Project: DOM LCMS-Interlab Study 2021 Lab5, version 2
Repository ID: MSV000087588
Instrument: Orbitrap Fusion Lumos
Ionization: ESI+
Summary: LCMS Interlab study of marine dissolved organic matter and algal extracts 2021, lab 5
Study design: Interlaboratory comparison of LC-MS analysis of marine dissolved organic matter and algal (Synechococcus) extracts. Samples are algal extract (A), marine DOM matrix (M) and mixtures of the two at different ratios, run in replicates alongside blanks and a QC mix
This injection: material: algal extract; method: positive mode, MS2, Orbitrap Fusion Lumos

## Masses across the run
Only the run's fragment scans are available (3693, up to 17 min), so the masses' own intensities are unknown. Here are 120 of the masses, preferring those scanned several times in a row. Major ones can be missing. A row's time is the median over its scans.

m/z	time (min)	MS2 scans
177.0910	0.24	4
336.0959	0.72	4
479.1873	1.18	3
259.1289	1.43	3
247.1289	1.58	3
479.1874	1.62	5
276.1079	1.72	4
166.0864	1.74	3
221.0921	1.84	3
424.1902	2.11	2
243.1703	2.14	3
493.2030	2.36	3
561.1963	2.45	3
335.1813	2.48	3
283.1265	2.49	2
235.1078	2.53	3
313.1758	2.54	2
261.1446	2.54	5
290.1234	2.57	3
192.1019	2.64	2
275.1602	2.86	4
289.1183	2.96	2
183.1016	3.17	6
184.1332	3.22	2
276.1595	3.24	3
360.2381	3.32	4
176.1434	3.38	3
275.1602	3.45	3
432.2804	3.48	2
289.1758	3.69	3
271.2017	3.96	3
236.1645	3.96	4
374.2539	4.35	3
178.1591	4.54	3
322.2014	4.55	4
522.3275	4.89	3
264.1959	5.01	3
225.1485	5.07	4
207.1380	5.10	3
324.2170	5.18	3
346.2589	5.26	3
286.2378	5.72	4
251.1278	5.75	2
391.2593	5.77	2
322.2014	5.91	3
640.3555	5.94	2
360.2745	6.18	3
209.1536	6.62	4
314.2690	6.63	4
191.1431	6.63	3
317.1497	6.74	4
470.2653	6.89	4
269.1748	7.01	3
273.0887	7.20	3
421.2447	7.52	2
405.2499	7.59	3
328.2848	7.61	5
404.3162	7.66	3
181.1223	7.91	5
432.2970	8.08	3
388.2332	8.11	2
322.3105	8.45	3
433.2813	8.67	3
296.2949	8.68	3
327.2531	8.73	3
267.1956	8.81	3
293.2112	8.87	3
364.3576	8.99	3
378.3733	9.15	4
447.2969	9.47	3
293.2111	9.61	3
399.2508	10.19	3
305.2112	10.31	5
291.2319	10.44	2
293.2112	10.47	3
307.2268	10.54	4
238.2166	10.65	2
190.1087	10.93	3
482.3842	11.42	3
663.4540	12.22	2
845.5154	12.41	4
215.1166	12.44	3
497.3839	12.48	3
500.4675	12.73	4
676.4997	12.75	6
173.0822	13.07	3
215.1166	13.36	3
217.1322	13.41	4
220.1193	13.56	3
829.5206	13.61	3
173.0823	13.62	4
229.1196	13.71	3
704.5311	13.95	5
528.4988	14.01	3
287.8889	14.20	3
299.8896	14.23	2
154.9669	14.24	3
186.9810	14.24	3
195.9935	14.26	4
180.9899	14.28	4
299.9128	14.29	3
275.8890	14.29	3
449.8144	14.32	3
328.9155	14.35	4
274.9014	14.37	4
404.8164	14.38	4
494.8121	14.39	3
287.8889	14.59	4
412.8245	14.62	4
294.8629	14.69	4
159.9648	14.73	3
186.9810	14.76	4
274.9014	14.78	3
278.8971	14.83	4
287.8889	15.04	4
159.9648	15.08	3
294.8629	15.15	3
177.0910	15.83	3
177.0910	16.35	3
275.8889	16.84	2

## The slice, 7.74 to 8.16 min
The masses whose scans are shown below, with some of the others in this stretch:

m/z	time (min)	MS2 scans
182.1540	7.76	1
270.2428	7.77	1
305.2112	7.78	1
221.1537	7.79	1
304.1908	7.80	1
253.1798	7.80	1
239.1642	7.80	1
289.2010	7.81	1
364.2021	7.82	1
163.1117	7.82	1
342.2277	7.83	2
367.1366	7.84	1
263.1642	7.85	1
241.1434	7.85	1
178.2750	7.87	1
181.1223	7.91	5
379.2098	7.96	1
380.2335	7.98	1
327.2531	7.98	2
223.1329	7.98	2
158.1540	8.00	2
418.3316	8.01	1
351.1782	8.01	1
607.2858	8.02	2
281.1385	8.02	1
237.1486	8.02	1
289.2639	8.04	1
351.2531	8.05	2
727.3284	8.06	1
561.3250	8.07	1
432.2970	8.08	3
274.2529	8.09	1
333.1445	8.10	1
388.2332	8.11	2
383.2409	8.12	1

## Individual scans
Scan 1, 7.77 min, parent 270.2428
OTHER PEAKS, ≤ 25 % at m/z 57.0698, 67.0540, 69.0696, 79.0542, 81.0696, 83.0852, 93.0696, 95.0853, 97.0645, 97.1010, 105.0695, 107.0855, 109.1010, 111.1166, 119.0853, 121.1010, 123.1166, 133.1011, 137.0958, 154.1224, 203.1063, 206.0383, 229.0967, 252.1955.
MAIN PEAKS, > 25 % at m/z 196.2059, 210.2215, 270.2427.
C16H32NO2+; most likely C16H31NO2 as [M+H]+. No structure assigned.
Peak formulas, by exact mass:
- 67.0540: C5H7+
- 69.0696: C5H9+
- 81.0696: C6H9+
- 83.0852: C6H11+
- 95.0853: C7H11+
- 97.1010: C7H13+
- 109.1010: C8H13+
- 121.1010: C9H13+
- 123.1166: C9H15+
- 154.1224: C9H16NO+
- 196.2059: C13H26N+ (loss of C3H6O2)
- 210.2215: C14H28N+ (loss of C2H4O2)
- 270.2427: C16H32NO2+ precursor

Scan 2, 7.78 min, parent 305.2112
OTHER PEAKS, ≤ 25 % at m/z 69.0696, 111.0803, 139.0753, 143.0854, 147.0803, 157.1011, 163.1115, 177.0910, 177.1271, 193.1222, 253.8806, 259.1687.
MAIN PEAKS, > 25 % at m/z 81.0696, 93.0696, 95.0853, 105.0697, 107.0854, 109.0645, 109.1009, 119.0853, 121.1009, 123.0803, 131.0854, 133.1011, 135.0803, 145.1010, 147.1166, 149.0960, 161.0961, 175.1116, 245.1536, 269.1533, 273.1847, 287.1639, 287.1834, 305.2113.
The ion is C19H29O3+.
Peak formulas, by exact mass:
- 69.0696: C5H9+
- 81.0696: C6H9+
- 93.0696: C7H9+
- 95.0853: C7H11+
- 105.0697: C8H9+
- 107.0854: C8H11+
- 109.0645: C7H9O+
- 109.1009: C8H13+
- 111.0803: C7H11O+
- 119.0853: C9H11+
- 121.1009: C9H13+
- 123.0803: C8H11O+
- 131.0854: C10H11+
- 133.1011: C10H13+
- 135.0803: C9H11O+
- 139.0753: C8H11O2+
- 143.0854: C11H11+
- 145.1010: C11H13+
- 147.0803: C10H11O+
- 147.1166: C11H15+
- 149.0960: C10H13O+
- 157.1011: C12H13+
- 161.0961: C11H13O+
- 163.1115: C11H15O+
- 175.1116: C12H15O+
- 177.0910: C11H13O2+
- 177.1271: C12H17O+
- 193.1222: C12H17O2+
- 245.1536: C16H21O2+ (loss of C3H8O)
- 259.1687: C17H23O2+ (loss of C2H6O)
- 273.1847: C18H25O2+ (loss of CH4O)
- 305.2113: C19H29O3+ precursor

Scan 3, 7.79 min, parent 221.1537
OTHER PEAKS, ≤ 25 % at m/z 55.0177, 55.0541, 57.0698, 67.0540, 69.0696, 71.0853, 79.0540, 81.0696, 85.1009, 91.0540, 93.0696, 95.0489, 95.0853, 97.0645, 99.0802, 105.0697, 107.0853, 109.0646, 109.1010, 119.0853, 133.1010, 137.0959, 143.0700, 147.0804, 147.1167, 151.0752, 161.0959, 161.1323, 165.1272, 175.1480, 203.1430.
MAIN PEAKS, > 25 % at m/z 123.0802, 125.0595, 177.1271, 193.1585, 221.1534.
The ion is C14H21O2+.
Peak formulas, by exact mass:
- 55.0177: C3H3O+
- 55.0541: C4H7+
- 57.0698: C4H9+
- 67.0540: C5H7+
- 69.0696: C5H9+
- 71.0853: C5H11+
- 79.0540: C6H7+
- 81.0696: C6H9+
- 85.1009: C6H13+
- 91.0540: C7H7+
- 93.0696: C7H9+
- 95.0489: C6H7O+
- 95.0853: C7H11+
- 97.0645: C6H9O+
- 99.0802: C6H11O+
- 105.0697: C8H9+
- 107.0853: C8H11+
- 109.0646: C7H9O+
- 109.1010: C8H13+
- 119.0853: C9H11+
- 123.0802: C8H11O+ (loss of C6H10O)
- 125.0595: C7H9O2+ (loss of C7H12)
- 133.1010: C10H13+ (loss of C4H8O2)
- 137.0959: C9H13O+ (loss of C5H8O)
- 147.0804: C10H11O+ (loss of C4H10O)
- 147.1167: C11H15+ (loss of C3H6O2)
- 151.0752: C9H11O2+ (loss of C5H10)
- 161.0959: C11H13O+ (loss of C3H8O)
- 161.1323: C12H17+ (loss of C2H4O2)
- 165.1272: C11H17O+ (loss of C3H4O)
- 175.1480: C13H19+ (loss of CH2O2)
- 177.1271: C12H17O+ (loss of C2H4O)
- 193.1585: C13H21O+ (loss of CO)
- 203.1430: C14H19O+ (loss of H2O)
- 221.1534: C14H21O2+ precursor

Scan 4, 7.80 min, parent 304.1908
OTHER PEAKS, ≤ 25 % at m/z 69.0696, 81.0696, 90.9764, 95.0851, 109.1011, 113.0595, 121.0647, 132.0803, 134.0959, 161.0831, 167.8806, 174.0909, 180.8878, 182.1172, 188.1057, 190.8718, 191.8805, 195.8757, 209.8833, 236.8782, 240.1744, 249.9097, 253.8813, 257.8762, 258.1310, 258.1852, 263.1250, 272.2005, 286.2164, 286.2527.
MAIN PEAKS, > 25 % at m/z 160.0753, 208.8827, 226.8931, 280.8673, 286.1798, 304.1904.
Losses from the precursor: H2O to 286.1798, CH2O2 to 258.1852. Low-mass fragments fit 134.0959 C9H12N+.

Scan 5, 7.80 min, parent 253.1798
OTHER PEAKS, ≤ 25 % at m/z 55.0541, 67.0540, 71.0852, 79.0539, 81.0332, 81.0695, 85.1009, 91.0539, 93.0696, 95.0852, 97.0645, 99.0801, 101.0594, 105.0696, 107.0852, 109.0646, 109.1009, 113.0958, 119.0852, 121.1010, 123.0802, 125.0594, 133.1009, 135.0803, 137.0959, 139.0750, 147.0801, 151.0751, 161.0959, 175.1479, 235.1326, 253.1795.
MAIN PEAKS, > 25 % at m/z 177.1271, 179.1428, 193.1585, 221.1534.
C15H25O3+; most likely C15H24O3 as [M+H]+. No structure assigned.
Peak formulas, by exact mass:
- 55.0541: C4H7+
- 67.0540: C5H7+
- 71.0852: C5H11+
- 79.0539: C6H7+
- 81.0332: C5H5O+
- 81.0695: C6H9+
- 85.1009: C6H13+
- 91.0539: C7H7+
- 93.0696: C7H9+
- 95.0852: C7H11+
- 97.0645: C6H9O+
- 99.0801: C6H11O+
- 101.0594: C5H9O2+
- 105.0696: C8H9+
- 107.0852: C8H11+
- 109.0646: C7H9O+
- 109.1009: C8H13+
- 113.0958: C7H13O+
- 119.0852: C9H11+
- 121.1010: C9H13+
- 123.0802: C8H11O+
- 125.0594: C7H9O2+
- 133.1009: C10H13+
- 135.0803: C9H11O+
- 137.0959: C9H13O+
- 139.0750: C8H11O2+
- 151.0751: C9H11O2+
- 175.1479: C13H19+ (loss of C2H6O3)
- 177.1271: C12H17O+ (loss of C3H8O2)
- 179.1428: C12H19O+ (loss of C3H6O2)
- 193.1585: C13H21O+ (loss of C2H4O2)
- 221.1534: C14H21O2+ (loss of CH4O)
- 253.1795: C15H25O3+ precursor

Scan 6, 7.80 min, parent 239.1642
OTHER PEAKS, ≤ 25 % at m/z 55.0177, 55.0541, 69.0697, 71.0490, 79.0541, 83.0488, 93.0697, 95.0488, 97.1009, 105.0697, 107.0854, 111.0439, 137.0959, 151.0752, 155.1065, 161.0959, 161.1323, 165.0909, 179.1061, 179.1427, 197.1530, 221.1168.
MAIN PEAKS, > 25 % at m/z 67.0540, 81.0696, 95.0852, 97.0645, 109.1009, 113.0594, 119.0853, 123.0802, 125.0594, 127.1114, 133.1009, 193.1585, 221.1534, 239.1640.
Level 3: related to the [M+H-H2O]+ ion of 5-(6-Methyl-6-hydroxyheptyl)furan-2(5H)-one, CC(C)(O)CCCCCC1C=CC(=O)O1, with +C2H4O (+44.0262 Da). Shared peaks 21, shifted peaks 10. Ion formula C14H23O3+. The formula is firmer than the structure.
Peak formulas, by exact mass:
- 55.0541: C4H7+
- 67.0540: C5H7+
- 69.0697: C5H9+
- 79.0541: C6H7+
- 81.0696: C6H9+
- 83.0488: C5H7O+
- 93.0697: C7H9+
- 95.0488: C6H7O+
- 95.0852: C7H11+
- 97.0645: C6H9O+
- 97.1009: C7H13+
- 105.0697: C8H9+
- 107.0854: C8H11+
- 109.1009: C8H13+
- 111.0439: C6H7O2+
- 113.0594: C6H9O2+
- 119.0853: C9H11+
- 123.0802: C8H11O+
- 125.0594: C7H9O2+
- 127.1114: C8H15O+
- 133.1009: C10H13+
- 137.0959: C9H13O+
- 151.0752: C9H11O2+ (loss of C5H12O)
- 155.1065: C9H15O2+ (loss of C5H8O)
- 161.0959: C11H13O+
- 165.0909: C10H13O2+ (loss of C4H10O)
- 179.1061: C11H15O2+ (loss of C3H8O)
- 179.1427: C12H19O+ (loss of C2H4O2)
- 193.1585: C13H21O+ (loss of CH2O2)
- 221.1534: C14H21O2+ (loss of H2O)
- 239.1640: C14H23O3+ precursor

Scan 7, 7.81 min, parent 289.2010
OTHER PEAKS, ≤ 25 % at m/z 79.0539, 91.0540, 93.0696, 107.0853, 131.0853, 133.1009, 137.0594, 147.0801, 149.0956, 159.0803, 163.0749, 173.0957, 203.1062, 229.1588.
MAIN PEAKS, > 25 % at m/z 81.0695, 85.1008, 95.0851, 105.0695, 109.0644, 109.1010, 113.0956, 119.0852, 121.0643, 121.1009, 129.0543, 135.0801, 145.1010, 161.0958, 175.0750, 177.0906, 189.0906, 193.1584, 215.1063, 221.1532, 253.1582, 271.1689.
C15H29O5+; most likely C15H28O5 as [M+H]+. No structure assigned.
Peak formulas, by exact mass:
- 79.0539: C6H7+
- 81.0695: C6H9+
- 85.1008: C6H13+
- 91.0540: C7H7+
- 93.0696: C7H9+
- 95.0851: C7H11+
- 105.0695: C8H9+
- 107.0853: C8H11+
- 109.0644: C7H9O+
- 109.1010: C8H13+
- 113.0956: C7H13O+
- 119.0852: C9H11+
- 121.0643: C8H9O+
- 121.1009: C9H13+
- 129.0543: C6H9O3+
- 131.0853: C10H11+
- 133.1009: C10H13+
- 135.0801: C9H11O+
- 137.0594: C8H9O2+
- 145.1010: C11H13+
- 147.0801: C10H11O+
- 149.0956: C10H13O+
- 173.0957: C12H13O+
- 193.1584: C13H21O+
- 221.1532: C14H21O2+

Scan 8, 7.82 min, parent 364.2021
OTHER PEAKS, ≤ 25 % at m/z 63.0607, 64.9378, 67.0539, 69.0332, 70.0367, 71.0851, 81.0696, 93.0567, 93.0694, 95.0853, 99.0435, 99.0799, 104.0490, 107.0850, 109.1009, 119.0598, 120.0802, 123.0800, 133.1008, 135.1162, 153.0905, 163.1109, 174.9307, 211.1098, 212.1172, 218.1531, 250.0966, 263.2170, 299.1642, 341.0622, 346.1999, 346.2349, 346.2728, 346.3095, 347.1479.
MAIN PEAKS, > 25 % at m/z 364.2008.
C22H26N3O2+; most likely C22H25N3O2 as [M+H]+. No structure assigned.
Peak formulas, by exact mass:
- 67.0539: C5H7+
- 69.0332: C4H5O+
- 71.0851: C5H11+
- 81.0696: C6H9+
- 93.0567: C6H7N+•
- 93.0694: C7H9+
- 95.0853: C7H11+
- 99.0435: C5H7O2+
- 99.0799: C6H11O+
- 104.0490: C7H6N+
- 107.0850: C8H11+
- 109.1009: C8H13+
- 119.0598: C7H7N2+
- 120.0802: C8H10N+
- 123.0800: C8H11O+
- 133.1008: C10H13+
- 135.1162: C10H15+
- 153.0905: C9H13O2+
- 163.1109: C11H15O+
- 211.1098: C13H13N3+•
- 212.1172: C13H14N3+
- 218.1531: C14H20NO+
- 250.0966: C15H12N3O+
- 364.2008: C22H26N3O2+ precursor

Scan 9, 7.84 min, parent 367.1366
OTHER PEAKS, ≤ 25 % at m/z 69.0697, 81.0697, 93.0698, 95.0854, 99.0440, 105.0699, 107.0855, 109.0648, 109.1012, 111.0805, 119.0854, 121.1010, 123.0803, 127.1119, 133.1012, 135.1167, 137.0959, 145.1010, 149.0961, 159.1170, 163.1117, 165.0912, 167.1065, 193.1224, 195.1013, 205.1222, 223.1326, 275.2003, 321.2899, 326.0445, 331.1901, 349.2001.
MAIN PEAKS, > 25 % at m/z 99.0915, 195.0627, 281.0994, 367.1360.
The ion is C16H24NaO8+.
Peak formulas, by exact mass:
- 69.0697: C5H9+
- 81.0697: C6H9+
- 93.0698: C7H9+
- 95.0854: C7H11+
- 99.0440: C5H7O2+
- 105.0699: C8H9+
- 107.0855: C8H11+
- 109.0648: C7H9O+
- 109.1012: C8H13+
- 111.0805: C7H11O+
- 119.0854: C9H11+
- 121.1010: C9H13+
- 123.0803: C8H11O+
- 127.1119: C8H15O+
- 133.1012: C10H13+
- 135.1167: C10H15+
- 137.0959: C9H13O+
- 145.1010: C11H13+
- 149.0961: C10H13O+
- 159.1170: C12H15+
- 163.1117: C11H15O+
- 165.0912: C10H13O2+
- 167.1065: C10H15O2+
- 193.1224: C12H17O2+
- 195.0627: C8H12NaO4+
- 195.1013: C11H15O3+
- 205.1222: C13H17O2+
- 223.1326: C13H19O3+
- 281.0994: C12H18NaO6+ (loss of C4H6O2)
- 367.1360: C16H24NaO8+ precursor

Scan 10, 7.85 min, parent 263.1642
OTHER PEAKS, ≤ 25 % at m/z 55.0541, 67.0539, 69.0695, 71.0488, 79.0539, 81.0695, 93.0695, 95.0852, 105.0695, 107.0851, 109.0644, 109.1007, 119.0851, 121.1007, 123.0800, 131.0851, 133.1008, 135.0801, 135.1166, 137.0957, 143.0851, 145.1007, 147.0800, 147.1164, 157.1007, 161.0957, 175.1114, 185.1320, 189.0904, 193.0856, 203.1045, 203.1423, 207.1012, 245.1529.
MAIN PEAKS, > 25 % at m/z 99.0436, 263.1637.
The ion is C16H23O3+.
Peak formulas, by exact mass:
- 55.0541: C4H7+
- 67.0539: C5H7+
- 69.0695: C5H9+
- 71.0488: C4H7O+
- 79.0539: C6H7+
- 81.0695: C6H9+
- 93.0695: C7H9+
- 95.0852: C7H11+
- 99.0436: C5H7O2+
- 105.0695: C8H9+
- 107.0851: C8H11+
- 109.0644: C7H9O+
- 109.1007: C8H13+
- 119.0851: C9H11+
- 121.1007: C9H13+
- 123.0800: C8H11O+
- 131.0851: C10H11+
- 133.1008: C10H13+
- 135.0801: C9H11O+
- 135.1166: C10H15+
- 137.0957: C9H13O+
- 143.0851: C11H11+
- 145.1007: C11H13+
- 147.0800: C10H11O+
- 147.1164: C11H15+
- 157.1007: C12H13+
- 161.0957: C11H13O+
- 175.1114: C12H15O+ (loss of C4H8O2)
- 185.1320: C14H17+ (loss of C2H6O3)
- 189.0904: C12H13O2+ (loss of C4H10O)
- 193.0856: C11H13O3+ (loss of C5H10)
- 203.1423: C14H19O+ (loss of C2H4O2)
- 207.1012: C12H15O3+ (loss of C4H8)
- 245.1529: C16H21O2+ (loss of H2O)
- 263.1637: C16H23O3+ precursor

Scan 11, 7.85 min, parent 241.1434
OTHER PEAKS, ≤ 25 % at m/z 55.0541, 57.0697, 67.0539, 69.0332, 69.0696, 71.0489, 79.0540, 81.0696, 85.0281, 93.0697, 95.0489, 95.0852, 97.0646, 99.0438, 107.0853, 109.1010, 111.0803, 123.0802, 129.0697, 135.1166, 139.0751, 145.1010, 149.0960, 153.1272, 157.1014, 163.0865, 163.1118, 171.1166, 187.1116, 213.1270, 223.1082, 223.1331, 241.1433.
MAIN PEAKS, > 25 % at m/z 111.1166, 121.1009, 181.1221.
C13H21O4+; most likely C13H20O4 as [M+H]+. No structure assigned.
Peak formulas, by exact mass:
- 55.0541: C4H7+
- 57.0697: C4H9+
- 67.0539: C5H7+
- 69.0332: C4H5O+
- 69.0696: C5H9+
- 71.0489: C4H7O+
- 79.0540: C6H7+
- 81.0696: C6H9+
- 85.0281: C4H5O2+
- 93.0697: C7H9+
- 95.0489: C6H7O+
- 95.0852: C7H11+
- 97.0646: C6H9O+
- 99.0438: C5H7O2+
- 107.0853: C8H11+
- 109.1010: C8H13+
- 111.0803: C7H11O+
- 111.1166: C8H15+
- 121.1009: C9H13+
- 123.0802: C8H11O+
- 129.0697: C10H9+
- 135.1166: C10H15+
- 153.1272: C10H17O+ (loss of C3H4O3)
- 163.1118: C11H15O+ (loss of C2H6O3)
- 181.1221: C11H17O2+ (loss of C2H4O2)
- 187.1116: C13H15O+ (loss of 3 H2O)
- 241.1433: C13H21O4+ precursor

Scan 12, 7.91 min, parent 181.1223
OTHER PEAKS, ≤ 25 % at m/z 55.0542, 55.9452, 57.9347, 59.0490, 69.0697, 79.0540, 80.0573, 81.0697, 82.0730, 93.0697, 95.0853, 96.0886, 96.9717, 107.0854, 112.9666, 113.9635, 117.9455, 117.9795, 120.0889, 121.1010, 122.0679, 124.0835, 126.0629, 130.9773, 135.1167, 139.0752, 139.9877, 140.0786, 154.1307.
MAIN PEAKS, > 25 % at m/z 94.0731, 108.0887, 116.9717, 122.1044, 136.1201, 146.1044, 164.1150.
C11H17O2+; most likely C11H16O2 as [M+H]+. No structure assigned. Some main peaks are unassigned, so the spectrum may be mixed.

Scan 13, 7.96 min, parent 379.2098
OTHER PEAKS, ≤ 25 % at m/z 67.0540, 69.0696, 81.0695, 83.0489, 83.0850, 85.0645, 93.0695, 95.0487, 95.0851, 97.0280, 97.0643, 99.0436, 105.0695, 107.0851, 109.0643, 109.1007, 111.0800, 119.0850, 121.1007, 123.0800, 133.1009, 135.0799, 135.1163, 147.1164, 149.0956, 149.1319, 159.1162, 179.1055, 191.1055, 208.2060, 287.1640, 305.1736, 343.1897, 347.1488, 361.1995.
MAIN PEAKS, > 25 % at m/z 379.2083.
Losses from the precursor: H2O to 361.1995. Low-mass fragments fit 159.1162 C12H15+, 149.1319 C11H17+, 149.0956 C10H13O+, 147.1164 C11H15+, 135.1163 C10H15+, 135.0799 C9H11O+, 133.1009 C10H13+, 123.0800 C8H11O+, 121.1007 C9H13+, 119.0850 C9H11+, 111.0800 C7H11O+, 109.1007 C8H13+, 109.0643 C7H9O+, 107.0851 C8H11+, 105.0695 C8H9+, 99.0436 C5H7O2+, 97.0643 C6H9O+, 97.0280 C5H5O2+, 95.0851 C7H11+, 95.0487 C6H7O+, 93.0695 C7H9+, 85.0645 C5H9O+, 83.0850 C6H11+, 83.0489 C5H7O+, 81.0695 C6H9+, 69.0696 C5H9+, 67.0540 C5H7+.

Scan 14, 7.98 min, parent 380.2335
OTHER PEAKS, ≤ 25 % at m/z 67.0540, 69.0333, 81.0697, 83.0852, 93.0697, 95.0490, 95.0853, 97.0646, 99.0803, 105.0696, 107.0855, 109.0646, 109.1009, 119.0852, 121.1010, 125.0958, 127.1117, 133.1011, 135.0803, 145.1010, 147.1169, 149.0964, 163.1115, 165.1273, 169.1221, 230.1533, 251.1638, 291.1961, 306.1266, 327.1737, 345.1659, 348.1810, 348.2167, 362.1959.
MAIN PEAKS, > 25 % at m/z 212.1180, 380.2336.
Tentative formulas, best first: C23H30N3O2+, score 0.43. Low-mass fragments fit 169.1221 C10H17O2+, 165.1273 C11H17O+, 163.1115 C11H15O+, 147.1169 C11H15+, 145.1010 C11H13+, 135.0803 C9H11O+, 133.1011 C10H13+, 127.1117 C8H15O+, 125.0958 C8H13O+, 121.1010 C9H13+, 119.0852 C9H11+, 109.1009 C8H13+, 109.0646 C7H9O+, 107.0855 C8H11+, 105.0696 C8H9+, 99.0803 C6H11O+, 97.0646 C6H9O+, 95.0853 C7H11+, 95.0490 C6H7O+, 93.0697 C7H9+, 83.0852 C6H11+, 81.0697 C6H9+, 69.0333 C4H5O+, 67.0540 C5H7+.

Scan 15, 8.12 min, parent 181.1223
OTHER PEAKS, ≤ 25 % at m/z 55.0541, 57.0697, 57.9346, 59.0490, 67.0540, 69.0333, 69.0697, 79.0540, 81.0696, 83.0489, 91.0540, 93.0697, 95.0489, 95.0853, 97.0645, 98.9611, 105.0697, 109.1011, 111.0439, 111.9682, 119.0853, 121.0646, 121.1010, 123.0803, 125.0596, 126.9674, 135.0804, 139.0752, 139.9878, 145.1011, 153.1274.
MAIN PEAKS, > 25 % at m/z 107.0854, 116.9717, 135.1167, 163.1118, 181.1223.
[M+H]+ of C11H16O2, probably Dihydroactinidiolide, CC1(C)CCCC2(C)OC(=O)C=C12.
Possible structures for C11H16O2 [M+H]+ (probability):
- Dihydroactinidiolide, CC1(C)CCCC2(C)OC(=O)C=C12 (0.87)
- something else (0.13)
Peak formulas, by exact mass:
- 57.0697: C4H9+
- 59.0490: C3H7O+
- 67.0540: C5H7+
- 69.0697: C5H9+
- 79.0540: C6H7+
- 81.0696: C6H9+
- 83.0489: C5H7O+ (loss of C6H10O)
- 91.0540: C7H7+ (loss of C4H10O2)
- 93.0697: C7H9+ (loss of C4H8O2)
- 95.0489: C6H7O+ (loss of C5H10O)
- 95.0853: C7H11+ (loss of C4H6O2)
- 97.0645: C6H9O+ (loss of C5H8O)
- 105.0697: C8H9+ (loss of C3H8O2)
- 107.0854: C8H11+ (loss of C3H6O2)
- 109.1011: C8H13+ (loss of C3H4O2)
- 119.0853: C9H11+ (loss of C2H6O2)
- 121.0646: C8H9O+ (loss of C3H8O)
- 121.1010: C9H13+ (loss of C2H4O2)
- 123.0803: C8H11O+ (loss of C3H6O)
- 125.0596: C7H9O2+ (loss of C4H8)
- 135.0804: C9H11O+ (loss of C2H6O)
- 135.1167: C10H15+ (loss of CH2O2)
- 139.0752: C8H11O2+ (loss of C3H6)
- 145.1011: C11H13+ (loss of 2 H2O)
- 163.1118: C11H15O+ (loss of H2O)
- 181.1223: C11H17O2+ precursor

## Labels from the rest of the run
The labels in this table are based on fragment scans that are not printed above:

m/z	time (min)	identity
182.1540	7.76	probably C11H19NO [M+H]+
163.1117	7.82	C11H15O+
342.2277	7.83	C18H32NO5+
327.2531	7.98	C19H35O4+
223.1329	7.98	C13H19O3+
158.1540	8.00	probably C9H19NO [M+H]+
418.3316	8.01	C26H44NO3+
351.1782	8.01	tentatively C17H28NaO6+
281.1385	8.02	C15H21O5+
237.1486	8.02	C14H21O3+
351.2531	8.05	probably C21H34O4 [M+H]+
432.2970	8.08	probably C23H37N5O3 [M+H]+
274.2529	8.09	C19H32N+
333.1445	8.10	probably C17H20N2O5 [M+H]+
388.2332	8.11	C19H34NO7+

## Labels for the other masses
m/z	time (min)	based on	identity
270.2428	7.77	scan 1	probably C16H31NO2 [M+H]+
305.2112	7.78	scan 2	C19H29O3+
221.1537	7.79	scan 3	C14H21O2+
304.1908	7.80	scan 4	unassigned
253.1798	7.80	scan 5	probably C15H24O3 [M+H]+
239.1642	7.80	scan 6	C14H23O3+
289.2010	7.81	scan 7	probably C15H28O5 [M+H]+
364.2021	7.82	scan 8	probably C22H25N3O2 [M+H]+
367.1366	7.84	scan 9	C16H24NaO8+
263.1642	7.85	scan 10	C16H23O3+
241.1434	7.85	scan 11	probably C13H20O4 [M+H]+
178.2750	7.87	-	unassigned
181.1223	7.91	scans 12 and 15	likely Dihydroactinidiolide, C11H16O2 [M+H]+
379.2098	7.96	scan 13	unassigned
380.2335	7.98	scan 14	unassigned
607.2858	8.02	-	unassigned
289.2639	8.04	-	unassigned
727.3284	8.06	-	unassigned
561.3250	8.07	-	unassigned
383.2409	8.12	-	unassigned